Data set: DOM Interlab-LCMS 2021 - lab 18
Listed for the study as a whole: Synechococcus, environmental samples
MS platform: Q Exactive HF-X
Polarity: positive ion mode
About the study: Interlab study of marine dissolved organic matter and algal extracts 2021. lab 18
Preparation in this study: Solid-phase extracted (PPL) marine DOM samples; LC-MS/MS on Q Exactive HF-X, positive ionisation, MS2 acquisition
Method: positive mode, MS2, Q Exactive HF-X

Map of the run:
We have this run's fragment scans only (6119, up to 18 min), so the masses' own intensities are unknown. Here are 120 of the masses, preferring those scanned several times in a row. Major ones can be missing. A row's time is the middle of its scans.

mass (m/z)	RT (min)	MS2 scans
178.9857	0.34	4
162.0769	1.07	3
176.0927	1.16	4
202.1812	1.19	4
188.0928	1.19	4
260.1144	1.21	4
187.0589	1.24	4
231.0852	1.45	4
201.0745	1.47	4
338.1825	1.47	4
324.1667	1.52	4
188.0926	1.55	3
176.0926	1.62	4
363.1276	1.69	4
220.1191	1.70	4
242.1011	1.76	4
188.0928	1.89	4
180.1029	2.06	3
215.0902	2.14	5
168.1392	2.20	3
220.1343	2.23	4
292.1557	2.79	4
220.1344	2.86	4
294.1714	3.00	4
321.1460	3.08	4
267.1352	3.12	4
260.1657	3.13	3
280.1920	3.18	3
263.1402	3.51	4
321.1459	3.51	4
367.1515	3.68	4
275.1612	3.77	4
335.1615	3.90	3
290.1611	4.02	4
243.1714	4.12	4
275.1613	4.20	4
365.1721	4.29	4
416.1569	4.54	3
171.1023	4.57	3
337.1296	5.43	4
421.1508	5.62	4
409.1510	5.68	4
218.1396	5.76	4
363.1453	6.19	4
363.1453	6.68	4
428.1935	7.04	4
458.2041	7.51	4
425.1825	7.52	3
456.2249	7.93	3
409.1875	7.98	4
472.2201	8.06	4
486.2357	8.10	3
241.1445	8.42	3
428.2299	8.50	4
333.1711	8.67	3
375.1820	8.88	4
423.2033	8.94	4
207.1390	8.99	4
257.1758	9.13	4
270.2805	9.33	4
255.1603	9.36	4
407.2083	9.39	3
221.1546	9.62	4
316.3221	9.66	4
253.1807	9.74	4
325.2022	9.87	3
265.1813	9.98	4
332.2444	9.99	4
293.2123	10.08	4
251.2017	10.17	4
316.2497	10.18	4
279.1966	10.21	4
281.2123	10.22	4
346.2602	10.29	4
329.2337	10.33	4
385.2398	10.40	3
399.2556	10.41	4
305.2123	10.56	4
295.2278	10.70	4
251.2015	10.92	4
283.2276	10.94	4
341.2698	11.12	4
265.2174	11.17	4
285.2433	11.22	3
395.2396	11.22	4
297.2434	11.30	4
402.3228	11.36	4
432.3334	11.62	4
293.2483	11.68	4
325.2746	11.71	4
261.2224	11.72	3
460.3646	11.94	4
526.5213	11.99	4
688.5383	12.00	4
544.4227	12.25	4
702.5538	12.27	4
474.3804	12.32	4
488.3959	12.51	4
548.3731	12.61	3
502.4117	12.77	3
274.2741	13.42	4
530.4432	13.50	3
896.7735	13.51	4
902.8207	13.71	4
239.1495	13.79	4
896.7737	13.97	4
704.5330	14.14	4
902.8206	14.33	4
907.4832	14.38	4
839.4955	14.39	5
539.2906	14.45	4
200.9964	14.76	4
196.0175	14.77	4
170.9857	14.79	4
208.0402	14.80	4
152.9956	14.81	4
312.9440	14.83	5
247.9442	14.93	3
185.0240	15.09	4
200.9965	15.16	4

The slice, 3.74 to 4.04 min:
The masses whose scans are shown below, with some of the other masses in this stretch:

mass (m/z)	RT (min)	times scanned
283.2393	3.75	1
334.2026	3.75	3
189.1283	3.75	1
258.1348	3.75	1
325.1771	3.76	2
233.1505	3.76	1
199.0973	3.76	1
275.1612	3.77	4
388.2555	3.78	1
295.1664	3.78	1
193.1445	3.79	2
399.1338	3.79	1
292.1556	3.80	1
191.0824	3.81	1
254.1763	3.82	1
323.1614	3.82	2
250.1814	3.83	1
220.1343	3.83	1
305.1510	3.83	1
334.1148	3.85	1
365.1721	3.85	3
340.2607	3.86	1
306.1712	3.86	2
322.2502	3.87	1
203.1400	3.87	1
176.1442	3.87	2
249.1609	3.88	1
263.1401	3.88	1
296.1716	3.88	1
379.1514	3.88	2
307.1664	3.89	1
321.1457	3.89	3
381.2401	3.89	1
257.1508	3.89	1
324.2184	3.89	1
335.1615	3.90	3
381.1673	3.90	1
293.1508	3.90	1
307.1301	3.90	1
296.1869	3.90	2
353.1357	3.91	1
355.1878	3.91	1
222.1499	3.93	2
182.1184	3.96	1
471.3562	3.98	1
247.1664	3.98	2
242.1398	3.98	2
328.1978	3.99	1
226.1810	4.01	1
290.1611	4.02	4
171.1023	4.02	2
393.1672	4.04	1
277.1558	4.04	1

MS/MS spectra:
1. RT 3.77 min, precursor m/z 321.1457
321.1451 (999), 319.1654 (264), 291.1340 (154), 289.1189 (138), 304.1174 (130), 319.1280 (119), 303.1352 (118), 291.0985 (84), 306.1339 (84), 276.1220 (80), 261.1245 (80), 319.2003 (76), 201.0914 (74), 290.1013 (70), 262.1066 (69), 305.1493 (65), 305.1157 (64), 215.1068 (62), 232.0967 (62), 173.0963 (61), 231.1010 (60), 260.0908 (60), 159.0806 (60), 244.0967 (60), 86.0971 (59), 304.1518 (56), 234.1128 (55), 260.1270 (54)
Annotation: Tentative composition C16H21N2O5+.
Annotated peaks:
321.1451 C16H21N2O5+ precursor
305.1157 C15H17N2O5+ loss of CH4
304.1174 C16H18NO5+ loss of NH3
303.1352 C16H19N2O4+ loss of H2O
291.1340 C15H19N2O4+ loss of CH2O
291.0985 C14H15N2O5+ loss of C2H6
289.1189 C15H17N2O4+ loss of CH4O
262.1066 C14H16NO4+ loss of C2H5NO
261.1245 C14H17N2O3+ loss of C2H4O2
244.0967 C14H14NO3+ loss of C2H7NO2
234.1128 C13H16NO3+ loss of C3H5NO2
232.0967 C13H14NO3+ loss of C3H7NO2
231.1010 C14H15O3+ loss of C2H6N2O2
215.1068 C14H15O2+ loss of C2H6N2O3
201.0914 C13H13O2+ loss of C3H8N2O3
173.0963 C12H13O+ loss of C4H8N2O4
159.0806 C11H11O+ loss of C5H10N2O4
86.0971 C5H12N+

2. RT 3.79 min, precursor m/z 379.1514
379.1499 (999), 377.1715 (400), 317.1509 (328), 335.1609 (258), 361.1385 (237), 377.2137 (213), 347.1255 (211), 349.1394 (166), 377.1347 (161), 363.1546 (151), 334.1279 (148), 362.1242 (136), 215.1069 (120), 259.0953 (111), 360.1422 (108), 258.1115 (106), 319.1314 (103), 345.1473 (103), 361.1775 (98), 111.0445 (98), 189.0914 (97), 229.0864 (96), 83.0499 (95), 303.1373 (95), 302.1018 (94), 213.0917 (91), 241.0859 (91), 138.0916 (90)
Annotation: Losses from the precursor: CH2O to 349.1394, CH4O to 347.1255, CO2 to 335.1609, CH3NO to 334.1279. Low-mass fragments fit 111.0445 C6H7O2+, 83.0499 C5H7O+.

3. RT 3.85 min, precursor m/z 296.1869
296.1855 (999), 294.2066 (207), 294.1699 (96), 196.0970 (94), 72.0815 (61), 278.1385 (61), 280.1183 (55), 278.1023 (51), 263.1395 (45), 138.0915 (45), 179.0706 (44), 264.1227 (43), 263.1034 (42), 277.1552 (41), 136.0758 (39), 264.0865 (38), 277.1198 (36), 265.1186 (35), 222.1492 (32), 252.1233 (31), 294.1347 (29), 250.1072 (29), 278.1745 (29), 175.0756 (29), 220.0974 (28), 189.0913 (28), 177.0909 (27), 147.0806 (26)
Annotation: Tentative composition C16H26NO4+.

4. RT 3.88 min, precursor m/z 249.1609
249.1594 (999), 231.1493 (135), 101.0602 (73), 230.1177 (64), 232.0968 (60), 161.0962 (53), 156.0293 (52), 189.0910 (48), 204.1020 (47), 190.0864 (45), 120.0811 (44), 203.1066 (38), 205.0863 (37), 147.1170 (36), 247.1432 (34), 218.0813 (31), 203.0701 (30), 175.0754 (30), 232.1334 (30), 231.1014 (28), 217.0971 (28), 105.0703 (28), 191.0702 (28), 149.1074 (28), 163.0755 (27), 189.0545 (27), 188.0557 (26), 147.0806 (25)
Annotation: Ion formula C14H21N2O2+; adduct and structure open. This ion alone may not settle the call.
Annotated peaks:
249.1594 C14H21N2O2+ precursor
232.1334 C14H18NO2+ loss of NH3
231.1493 C14H19N2O+ loss of H2O
204.1020 C12H14NO2+ loss of C2H7N
203.1066 C13H15O2+ loss of CH6N2
190.0864 C11H12NO2+ loss of C3H9N
189.0910 C12H13O2+ loss of C2H8N2
175.0754 C11H11O2+ loss of C3H10N2
163.0755 C10H11O2+ loss of C4H10N2
161.0962 C11H13O+ loss of C3H8N2O
149.1074 C9H13N2+ loss of C5H8O2
147.1170 C11H15+ loss of C3H6N2O2
147.0806 C10H11O+ loss of C4H10N2O
120.0811 C8H10N+ loss of C6H11NO2
105.0703 C8H9+ loss of C6H12N2O2
101.0602 C5H9O2+ loss of C9H12N2

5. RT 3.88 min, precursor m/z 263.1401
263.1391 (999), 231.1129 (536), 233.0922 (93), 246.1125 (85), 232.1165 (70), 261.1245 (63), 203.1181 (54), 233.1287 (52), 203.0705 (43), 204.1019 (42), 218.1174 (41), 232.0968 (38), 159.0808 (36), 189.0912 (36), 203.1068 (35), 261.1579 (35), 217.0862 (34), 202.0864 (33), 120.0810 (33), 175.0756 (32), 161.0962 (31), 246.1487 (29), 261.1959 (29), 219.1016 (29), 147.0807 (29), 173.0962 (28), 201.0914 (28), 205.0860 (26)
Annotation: Ion formula C14H19N2O3+; adduct and structure open.
Annotated peaks:
263.1391 C14H19N2O3+ precursor
246.1125 C14H16NO3+ loss of NH3
233.1287 C13H17N2O2+ loss of CH2O
233.0922 C12H13N2O3+ loss of C2H6
232.0968 C13H14NO3+ loss of CH5N
231.1129 C13H15N2O2+ loss of CH4O
219.1016 C13H15O3+ loss of CH4N2
218.1174 C13H16NO2+ loss of CH3NO
217.0862 C13H13O3+ loss of CH6N2
205.0860 C12H13O3+ loss of C2H6N2
204.1019 C12H14NO2+ loss of C2H5NO
203.1181 C12H15N2O+ loss of C2H4O2
203.1068 C13H15O2+ loss of CH4N2O
203.0705 C12H11O3+ loss of C2H8N2
202.0864 C12H12NO2+ loss of C2H7NO
201.0914 C13H13O2+ loss of CH6N2O
189.0912 C12H13O2+ loss of C2H6N2O
175.0756 C11H11O2+ loss of C3H8N2O
173.0962 C12H13O+ loss of C2H6N2O2
161.0962 C11H13O+ loss of C3H6N2O2
159.0808 C11H11O+ loss of C3H8N2O2
147.0807 C10H11O+ loss of C4H8N2O2
120.0810 C8H10N+ loss of C6H9NO3

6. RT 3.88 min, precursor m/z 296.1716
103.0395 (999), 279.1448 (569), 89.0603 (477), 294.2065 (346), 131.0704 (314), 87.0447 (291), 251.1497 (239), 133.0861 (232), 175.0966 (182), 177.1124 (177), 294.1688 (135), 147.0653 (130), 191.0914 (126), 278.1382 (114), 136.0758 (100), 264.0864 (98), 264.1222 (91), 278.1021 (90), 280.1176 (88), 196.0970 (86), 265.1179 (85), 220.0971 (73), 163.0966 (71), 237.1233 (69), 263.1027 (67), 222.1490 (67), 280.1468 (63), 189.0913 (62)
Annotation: Ion C12H26NO7+, likely [M+NH4]+ of C12H22O7; structure open.
Ranked candidates for C12H22O7 [M+NH4]+:
1,4,7,10,13,16-hexaoxacyclooctadecan-2-one, O=C1COCCOCCOCCOCCOCCO1 0.53
2-(1,4,7,10,13-pentaoxacyclopentadec-2-yl)acetic acid, O=C(O)CC1COCCOCCOCCOCCO1 0.06
other 0.41
Annotated peaks:
279.1448 C12H23O7+ loss of NH3
251.1497 C11H23O6+ loss of CH3NO
196.0970 C10H14NO3+
191.0914 C8H15O5+ loss of C4H11NO2
177.1124 C8H17O4+ loss of C4H9NO3
175.0966 C8H15O4+ loss of C4H11NO3
163.0966 C7H15O4+ loss of C5H11NO3
147.0653 C6H11O4+ loss of C6H15NO3
133.0861 C6H13O3+ loss of C6H13NO4
131.0704 C6H11O3+ loss of C6H15NO4
103.0395 C4H7O3+ loss of C8H19NO4
89.0603 C4H9O2+
87.0447 C4H7O2+

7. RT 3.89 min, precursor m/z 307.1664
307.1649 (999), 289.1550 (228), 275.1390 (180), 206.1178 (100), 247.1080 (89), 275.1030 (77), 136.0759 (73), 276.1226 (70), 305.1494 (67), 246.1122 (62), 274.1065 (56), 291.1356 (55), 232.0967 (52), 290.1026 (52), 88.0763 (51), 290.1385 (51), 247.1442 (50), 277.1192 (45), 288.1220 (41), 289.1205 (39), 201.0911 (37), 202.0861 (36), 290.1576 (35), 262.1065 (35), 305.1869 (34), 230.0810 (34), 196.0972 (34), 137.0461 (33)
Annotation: Ion formula C16H23N2O4+; adduct and structure open.
Annotated peaks:
307.1649 C16H23N2O4+ precursor
291.1356 C15H19N2O4+ loss of CH4
290.1385 C16H20NO4+ loss of NH3
289.1550 C16H21N2O3+ loss of H2O
277.1192 C14H17N2O4+ loss of C2H6
276.1226 C15H18NO4+ loss of CH5N
275.1390 C15H19N2O3+ loss of CH4O
262.1065 C14H16NO4+ loss of C2H7N
247.1442 C14H19N2O2+ loss of C2H4O2
247.1080 C13H15N2O3+ loss of C3H8O
246.1122 C14H16NO3+ loss of C2H7NO
232.0967 C13H14NO3+ loss of C3H9NO
230.0810 C13H12NO3+
206.1178 C12H16NO2+ loss of C4H7NO2
202.0861 C12H12NO2+ loss of C4H11NO2
201.0911 C13H13O2+ loss of C3H10N2O2
196.0972 C10H14NO3+ loss of C6H9NO
136.0759 C8H10NO+ loss of C8H13NO3
88.0763 C4H10NO+

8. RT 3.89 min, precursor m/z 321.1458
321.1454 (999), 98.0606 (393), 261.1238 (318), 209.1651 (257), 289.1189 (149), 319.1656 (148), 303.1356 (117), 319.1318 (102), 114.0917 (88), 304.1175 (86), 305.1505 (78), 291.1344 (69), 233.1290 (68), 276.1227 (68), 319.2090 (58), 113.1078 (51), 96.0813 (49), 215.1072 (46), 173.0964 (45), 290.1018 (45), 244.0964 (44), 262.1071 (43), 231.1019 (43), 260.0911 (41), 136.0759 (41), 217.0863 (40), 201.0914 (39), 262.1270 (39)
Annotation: Ion formula C16H21N2O5+; adduct and structure open.
Annotated peaks:
321.1454 C16H21N2O5+ precursor
304.1175 C16H18NO5+ loss of NH3
303.1356 C16H19N2O4+ loss of H2O
291.1344 C15H19N2O4+ loss of CH2O
290.1018 C15H16NO5+ loss of CH5N
289.1189 C15H17N2O4+ loss of CH4O
276.1227 C15H18NO4+ loss of CH3NO
262.1071 C14H16NO4+ loss of C2H5NO
261.1238 C14H17N2O3+ loss of C2H4O2
260.0911 C14H14NO4+ loss of C2H7NO
244.0964 C14H14NO3+ loss of C2H7NO2
233.1290 C13H17N2O2+ loss of C3H4O3
231.1019 C14H15O3+ loss of C2H6N2O2
217.0863 C13H13O3+ loss of C3H8N2O2
215.1072 C14H15O2+ loss of C2H6N2O3
201.0914 C13H13O2+ loss of C3H8N2O3
173.0964 C12H13O+ loss of C4H8N2O4
136.0759 C8H10NO+ loss of C8H11NO4
114.0917 C6H12NO+
113.1078 C6H13N2+
98.0606 C5H8NO+
96.0813 C6H10N+

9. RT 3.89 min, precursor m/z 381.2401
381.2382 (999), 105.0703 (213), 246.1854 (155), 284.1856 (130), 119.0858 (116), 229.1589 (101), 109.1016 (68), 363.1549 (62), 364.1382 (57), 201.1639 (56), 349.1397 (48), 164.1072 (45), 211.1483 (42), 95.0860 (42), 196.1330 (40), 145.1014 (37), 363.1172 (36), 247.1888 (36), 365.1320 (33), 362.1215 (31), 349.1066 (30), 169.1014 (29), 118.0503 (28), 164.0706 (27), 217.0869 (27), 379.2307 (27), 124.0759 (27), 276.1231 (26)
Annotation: Low-mass fragments fit 169.1014 C13H13+, 145.1014 C11H13+, 119.0858 C9H11+, 118.0503 C4H8NO3+, 109.1016 C8H13+, 105.0703 C8H9+, 95.0860 C7H11+. Ranked ion formulas (unconfirmed): C20H33N2O5+ 0.23.

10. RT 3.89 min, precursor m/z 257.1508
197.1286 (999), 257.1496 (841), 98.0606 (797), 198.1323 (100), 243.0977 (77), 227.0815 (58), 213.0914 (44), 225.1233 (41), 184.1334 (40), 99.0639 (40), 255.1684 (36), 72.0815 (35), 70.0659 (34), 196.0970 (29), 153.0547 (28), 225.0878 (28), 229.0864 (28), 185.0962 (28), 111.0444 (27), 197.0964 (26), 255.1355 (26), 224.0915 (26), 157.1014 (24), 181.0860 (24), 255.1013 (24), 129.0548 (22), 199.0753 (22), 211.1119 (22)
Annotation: Ion formula C12H21N2O4+; adduct and structure open. Class: Carboxylic acids and derivatives.
Annotated peaks:
257.1496 C12H21N2O4+ precursor
225.1233 C11H17N2O3+ loss of CH4O
197.1286 C10H17N2O2+ loss of C2H4O2
184.1334 C10H18NO2+ loss of C2H3NO2
98.0606 C5H8NO+ loss of C7H13NO3

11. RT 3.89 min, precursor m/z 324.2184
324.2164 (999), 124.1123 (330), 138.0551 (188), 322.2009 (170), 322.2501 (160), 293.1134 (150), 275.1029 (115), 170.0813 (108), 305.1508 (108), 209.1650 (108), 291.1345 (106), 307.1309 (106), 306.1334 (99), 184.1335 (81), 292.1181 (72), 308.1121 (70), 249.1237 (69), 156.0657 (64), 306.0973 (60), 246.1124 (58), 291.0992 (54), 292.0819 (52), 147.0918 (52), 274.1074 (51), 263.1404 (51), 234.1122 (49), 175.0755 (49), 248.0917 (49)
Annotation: Tentative composition C18H30NO4+.

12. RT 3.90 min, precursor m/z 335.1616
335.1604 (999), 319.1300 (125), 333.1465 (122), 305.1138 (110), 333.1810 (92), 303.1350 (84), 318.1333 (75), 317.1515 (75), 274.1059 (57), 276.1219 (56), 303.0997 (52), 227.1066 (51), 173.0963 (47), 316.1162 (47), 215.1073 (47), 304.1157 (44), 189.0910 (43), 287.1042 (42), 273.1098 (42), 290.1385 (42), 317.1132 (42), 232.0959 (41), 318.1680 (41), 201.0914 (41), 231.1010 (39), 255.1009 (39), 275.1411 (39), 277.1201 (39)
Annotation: Tentative composition C17H23N2O5+.
Annotated peaks:
335.1604 C17H23N2O5+ precursor
319.1300 C16H19N2O5+ loss of CH4
318.1333 C17H20NO5+ loss of NH3
317.1515 C17H21N2O4+ loss of H2O
305.1138 C15H17N2O5+ loss of C2H6
303.1350 C16H19N2O4+ loss of CH4O
290.1385 C16H20NO4+ loss of CH3NO
287.1042 C15H15N2O4+
277.1201 C14H17N2O4+ loss of C3H6O
275.1411 C15H19N2O3+ loss of C2H4O2
255.1009 C16H15O3+
231.1010 C14H15O3+ loss of C3H8N2O2
227.1066 C15H15O2+ loss of C2H8N2O3
215.1073 C14H15O2+ loss of C3H8N2O3
201.0914 C13H13O2+ loss of C4H10N2O3
189.0910 C12H13O2+ loss of C5H10N2O3
173.0963 C12H13O+ loss of C5H10N2O4

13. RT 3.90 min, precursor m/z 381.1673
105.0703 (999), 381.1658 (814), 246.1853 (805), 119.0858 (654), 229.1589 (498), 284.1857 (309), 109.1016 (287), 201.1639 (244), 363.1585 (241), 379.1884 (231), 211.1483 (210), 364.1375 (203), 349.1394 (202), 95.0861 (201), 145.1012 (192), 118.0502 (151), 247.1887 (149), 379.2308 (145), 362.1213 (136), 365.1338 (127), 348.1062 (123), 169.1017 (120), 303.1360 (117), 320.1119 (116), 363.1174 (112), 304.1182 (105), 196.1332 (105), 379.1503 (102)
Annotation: Ion C18H25N2O7+, likely [M+H]+ of C18H24N2O7; structure open. A better scan would help confirm this.
Annotated peaks:
381.1658 C18H25N2O7+ precursor
365.1338 C17H21N2O7+ loss of CH4
349.1394 C17H21N2O6+ loss of CH4O
320.1119 C16H18NO6+ loss of C2H7NO
304.1182 C16H18NO5+ loss of C2H7NO2
303.1360 C16H19N2O4+ loss of C2H6O3
246.1853 C16H24NO+ loss of C2HNO6
229.1589 C16H21O+ loss of C2H4N2O6
211.1483 C16H19+ loss of C2H6N2O7
201.1639 C15H21+ loss of C3H4N2O7
196.1332 C11H18NO2+ loss of C7H7NO5
169.1017 C13H13+
145.1012 C11H13+
119.0858 C9H11+
118.0502 C4H8NO3+
109.1016 C8H13+
105.0703 C8H9+
95.0861 C7H11+

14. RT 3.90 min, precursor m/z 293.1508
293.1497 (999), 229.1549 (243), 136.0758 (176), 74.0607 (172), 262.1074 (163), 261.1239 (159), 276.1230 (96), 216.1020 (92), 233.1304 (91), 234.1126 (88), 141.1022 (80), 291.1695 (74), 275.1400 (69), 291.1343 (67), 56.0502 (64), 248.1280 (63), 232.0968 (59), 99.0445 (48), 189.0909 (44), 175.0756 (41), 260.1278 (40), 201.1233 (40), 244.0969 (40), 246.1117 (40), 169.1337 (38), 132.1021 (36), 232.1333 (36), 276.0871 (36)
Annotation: Tentative composition C15H21N2O4+.
Annotated peaks:
293.1497 C15H21N2O4+ precursor
276.1230 C15H18NO4+ loss of NH3
275.1400 C15H19N2O3+ loss of H2O
262.1074 C14H16NO4+ loss of CH5N
261.1239 C14H17N2O3+ loss of CH4O
248.1280 C14H18NO3+ loss of CH3NO
246.1117 C14H16NO3+ loss of CH5NO
244.0969 C14H14NO3+
234.1126 C13H16NO3+ loss of C2H5NO
232.1333 C14H18NO2+ loss of CH3NO2
232.0968 C13H14NO3+ loss of C2H7NO
216.1020 C13H14NO2+ loss of C2H7NO2
201.1233 C9H17N2O3+ loss of C6H4O
189.0909 C12H13O2+ loss of C3H8N2O2
175.0756 C11H11O2+ loss of C4H10N2O2
169.1337 C9H17N2O+ loss of C6H4O3
141.1022 C7H13N2O+ loss of C8H8O3
136.0758 C8H10NO+ loss of C7H11NO3
132.1021 C6H14NO2+ loss of C9H7NO2
99.0445 C5H7O2+ loss of C10H14N2O2
74.0607 C3H8NO+
56.0502 C3H6N+

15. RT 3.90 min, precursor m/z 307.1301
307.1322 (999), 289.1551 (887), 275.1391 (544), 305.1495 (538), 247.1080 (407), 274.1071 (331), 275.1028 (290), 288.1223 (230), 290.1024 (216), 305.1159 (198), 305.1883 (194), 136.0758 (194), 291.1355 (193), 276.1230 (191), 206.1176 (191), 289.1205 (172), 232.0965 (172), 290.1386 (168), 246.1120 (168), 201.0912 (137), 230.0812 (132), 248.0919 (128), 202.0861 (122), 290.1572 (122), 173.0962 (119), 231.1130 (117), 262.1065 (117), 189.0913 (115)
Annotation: Tentative composition C15H19N2O5+.
Annotated peaks:
307.1322 C15H19N2O5+ precursor
290.1024 C15H16NO5+ loss of NH3
289.1205 C15H17N2O4+ loss of H2O
275.1028 C14H15N2O4+ loss of CH4O
262.1065 C14H16NO4+ loss of CH3NO
248.0919 C13H14NO4+ loss of C2H5NO
247.1080 C13H15N2O3+ loss of C2H4O2
246.1120 C14H16NO3+ loss of CH3NO2
232.0965 C13H14NO3+ loss of C2H5NO2
231.1130 C13H15N2O2+ loss of C2H4O3
230.0812 C13H12NO3+ loss of C2H7NO2
206.1176 C12H16NO2+ loss of C3H3NO3
202.0861 C12H12NO2+ loss of C3H7NO3
201.0912 C13H13O2+ loss of C2H6N2O3
189.0913 C12H13O2+ loss of C3H6N2O3
173.0962 C12H13O+ loss of C3H6N2O4
136.0758 C8H10NO+ loss of C7H9NO4

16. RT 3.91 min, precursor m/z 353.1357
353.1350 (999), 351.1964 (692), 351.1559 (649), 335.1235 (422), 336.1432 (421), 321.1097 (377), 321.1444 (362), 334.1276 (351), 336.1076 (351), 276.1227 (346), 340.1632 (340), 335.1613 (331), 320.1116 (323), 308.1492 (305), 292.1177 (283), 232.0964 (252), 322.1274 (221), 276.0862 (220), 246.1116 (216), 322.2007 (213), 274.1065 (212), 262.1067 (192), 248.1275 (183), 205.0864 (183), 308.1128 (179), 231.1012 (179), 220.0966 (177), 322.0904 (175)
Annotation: Losses from the precursor: NH3 to 336.1076, H2O to 335.1235, CH4O to 321.1097, CH3NO to 308.1128.

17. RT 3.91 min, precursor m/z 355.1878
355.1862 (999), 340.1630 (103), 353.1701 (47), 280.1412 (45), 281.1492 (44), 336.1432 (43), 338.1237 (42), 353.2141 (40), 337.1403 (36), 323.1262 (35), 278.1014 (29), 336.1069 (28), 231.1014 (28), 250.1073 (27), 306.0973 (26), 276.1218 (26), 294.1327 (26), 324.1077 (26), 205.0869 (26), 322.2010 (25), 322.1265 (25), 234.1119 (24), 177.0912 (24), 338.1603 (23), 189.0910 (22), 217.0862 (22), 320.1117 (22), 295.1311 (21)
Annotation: Likely metal adduct ion.

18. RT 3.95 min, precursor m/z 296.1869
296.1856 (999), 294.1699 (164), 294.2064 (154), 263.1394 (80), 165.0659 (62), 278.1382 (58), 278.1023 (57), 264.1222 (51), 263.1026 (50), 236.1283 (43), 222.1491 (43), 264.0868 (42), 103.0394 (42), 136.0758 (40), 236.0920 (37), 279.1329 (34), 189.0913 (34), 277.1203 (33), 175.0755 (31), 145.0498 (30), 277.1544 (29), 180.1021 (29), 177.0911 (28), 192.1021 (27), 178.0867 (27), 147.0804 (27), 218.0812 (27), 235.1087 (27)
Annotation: Tentative composition C16H26NO4+.

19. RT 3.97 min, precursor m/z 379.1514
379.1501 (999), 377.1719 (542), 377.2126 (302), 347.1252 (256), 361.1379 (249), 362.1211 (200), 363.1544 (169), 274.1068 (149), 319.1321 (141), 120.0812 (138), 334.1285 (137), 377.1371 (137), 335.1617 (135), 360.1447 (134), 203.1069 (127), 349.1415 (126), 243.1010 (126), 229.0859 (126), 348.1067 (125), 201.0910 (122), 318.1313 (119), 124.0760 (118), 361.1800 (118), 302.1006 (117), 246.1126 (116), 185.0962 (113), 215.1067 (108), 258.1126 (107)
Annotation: Reads as calcium adduct ion (CaC15H28N2O5Na+).

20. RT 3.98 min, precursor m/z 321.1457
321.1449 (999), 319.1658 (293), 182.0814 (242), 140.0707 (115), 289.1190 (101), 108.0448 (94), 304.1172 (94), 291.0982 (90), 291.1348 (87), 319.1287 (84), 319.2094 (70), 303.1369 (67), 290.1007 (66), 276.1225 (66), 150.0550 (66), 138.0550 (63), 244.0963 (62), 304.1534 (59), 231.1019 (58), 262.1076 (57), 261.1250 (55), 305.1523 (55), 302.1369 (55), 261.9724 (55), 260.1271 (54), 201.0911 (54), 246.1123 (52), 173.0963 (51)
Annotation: Ion formula C16H21N2O5+; adduct and structure open.
Annotated peaks:
321.1449 C16H21N2O5+ precursor
304.1172 C16H18NO5+ loss of NH3
291.1348 C15H19N2O4+ loss of CH2O
291.0982 C14H15N2O5+ loss of C2H6
289.1190 C15H17N2O4+ loss of CH4O
276.1225 C15H18NO4+ loss of CH3NO
262.1076 C14H16NO4+ loss of C2H5NO
261.1250 C14H17N2O3+ loss of C2H4O2
246.1123 C14H16NO3+ loss of C2H5NO2
244.0963 C14H14NO3+ loss of C2H7NO2
231.1019 C14H15O3+ loss of C2H6N2O2
201.0911 C13H13O2+ loss of C3H8N2O3
182.0814 C9H12NO3+ loss of C7H9NO2
173.0963 C12H13O+ loss of C4H8N2O4
150.0550 C8H8NO2+ loss of C8H13NO3
140.0707 C7H10NO2+ loss of C9H11NO3
138.0550 C7H8NO2+ loss of C9H13NO3
108.0448 C6H6NO+

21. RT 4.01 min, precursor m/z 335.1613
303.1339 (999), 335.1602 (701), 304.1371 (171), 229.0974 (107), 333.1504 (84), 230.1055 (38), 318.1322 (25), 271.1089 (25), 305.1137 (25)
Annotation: Tentative composition C17H23N2O5+.
Annotated peaks:
335.1602 C17H23N2O5+ precursor
303.1339 C16H19N2O4+ loss of CH4O
229.0974 C13H13N2O2+ loss of C4H10O3

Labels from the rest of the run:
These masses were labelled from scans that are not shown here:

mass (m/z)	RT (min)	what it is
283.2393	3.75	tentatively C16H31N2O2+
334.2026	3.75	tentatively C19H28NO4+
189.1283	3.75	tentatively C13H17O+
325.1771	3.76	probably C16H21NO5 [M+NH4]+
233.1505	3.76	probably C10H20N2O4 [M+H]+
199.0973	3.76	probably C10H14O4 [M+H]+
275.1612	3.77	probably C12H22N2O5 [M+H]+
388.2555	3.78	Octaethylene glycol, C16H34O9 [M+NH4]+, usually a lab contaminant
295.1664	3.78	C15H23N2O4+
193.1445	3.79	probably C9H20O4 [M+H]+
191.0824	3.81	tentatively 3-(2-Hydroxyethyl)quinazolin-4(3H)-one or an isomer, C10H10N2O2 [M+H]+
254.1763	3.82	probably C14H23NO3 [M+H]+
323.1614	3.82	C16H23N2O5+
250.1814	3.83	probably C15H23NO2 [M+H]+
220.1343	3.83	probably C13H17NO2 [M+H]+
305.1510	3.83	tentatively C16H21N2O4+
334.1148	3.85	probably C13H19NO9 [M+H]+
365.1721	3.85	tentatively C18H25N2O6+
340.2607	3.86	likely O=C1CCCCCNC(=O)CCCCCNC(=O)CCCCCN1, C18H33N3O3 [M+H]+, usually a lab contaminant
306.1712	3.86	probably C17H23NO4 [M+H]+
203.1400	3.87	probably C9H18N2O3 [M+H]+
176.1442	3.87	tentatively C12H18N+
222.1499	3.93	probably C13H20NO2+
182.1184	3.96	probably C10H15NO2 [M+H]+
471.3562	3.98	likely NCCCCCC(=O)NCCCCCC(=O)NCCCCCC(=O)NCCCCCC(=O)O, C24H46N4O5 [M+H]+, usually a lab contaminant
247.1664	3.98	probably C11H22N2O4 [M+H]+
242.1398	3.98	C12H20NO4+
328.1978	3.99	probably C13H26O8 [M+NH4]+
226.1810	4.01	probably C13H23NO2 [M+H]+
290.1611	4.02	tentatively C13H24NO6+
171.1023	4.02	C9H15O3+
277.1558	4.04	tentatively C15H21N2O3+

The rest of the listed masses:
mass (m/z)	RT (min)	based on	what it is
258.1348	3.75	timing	probably [M+H-NH3]+ of the molecule that gives 275.1612 (C12H22N2O5)
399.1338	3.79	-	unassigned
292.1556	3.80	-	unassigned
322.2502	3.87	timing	probably [M+H-H2O]+ of the molecule that gives 340.2607 (likely O=C1CCCCCNC(=O)CCCCCNC(=O)CCCCCN1), usually a lab contaminant
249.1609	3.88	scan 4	probably C14H21N2O2+
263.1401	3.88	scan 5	C14H19N2O3+
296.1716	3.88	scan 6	probably C12H22O7 [M+NH4]+
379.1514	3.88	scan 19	probably a calcium adduct ion
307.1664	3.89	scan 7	C16H23N2O4+
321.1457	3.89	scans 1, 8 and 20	tentatively C16H21N2O5+
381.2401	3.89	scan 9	unassigned
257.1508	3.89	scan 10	C12H21N2O4+
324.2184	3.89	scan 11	tentatively C18H30NO4+
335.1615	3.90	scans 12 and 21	tentatively C17H23N2O5+
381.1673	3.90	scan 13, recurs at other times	probably C18H24N2O7 [M+H]+ (perhaps background, or a peak's tail)
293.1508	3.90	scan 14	tentatively C15H21N2O4+
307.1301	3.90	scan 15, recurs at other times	tentatively C15H19N2O5+ (perhaps background, or a peak's tail)
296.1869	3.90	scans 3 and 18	tentatively C16H26NO4+
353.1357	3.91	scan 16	unassigned
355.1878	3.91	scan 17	probably a metal adduct ion
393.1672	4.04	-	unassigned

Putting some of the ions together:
- At 3.77 min, 2 masses probably come from one molecule, C12H22N2O5: 275.1612 [M+H]+ and 258.1348 [M+H-NH3]+.
- At 3.86 min, 2 masses probably come from one molecule, likely O=C1CCCCCNC(=O)CCCCCNC(=O)CCCCCN1 (C18H33N3O3), usually a lab contaminant: 340.2607 [M+H]+ and 322.2502 [M+H-H2O]+.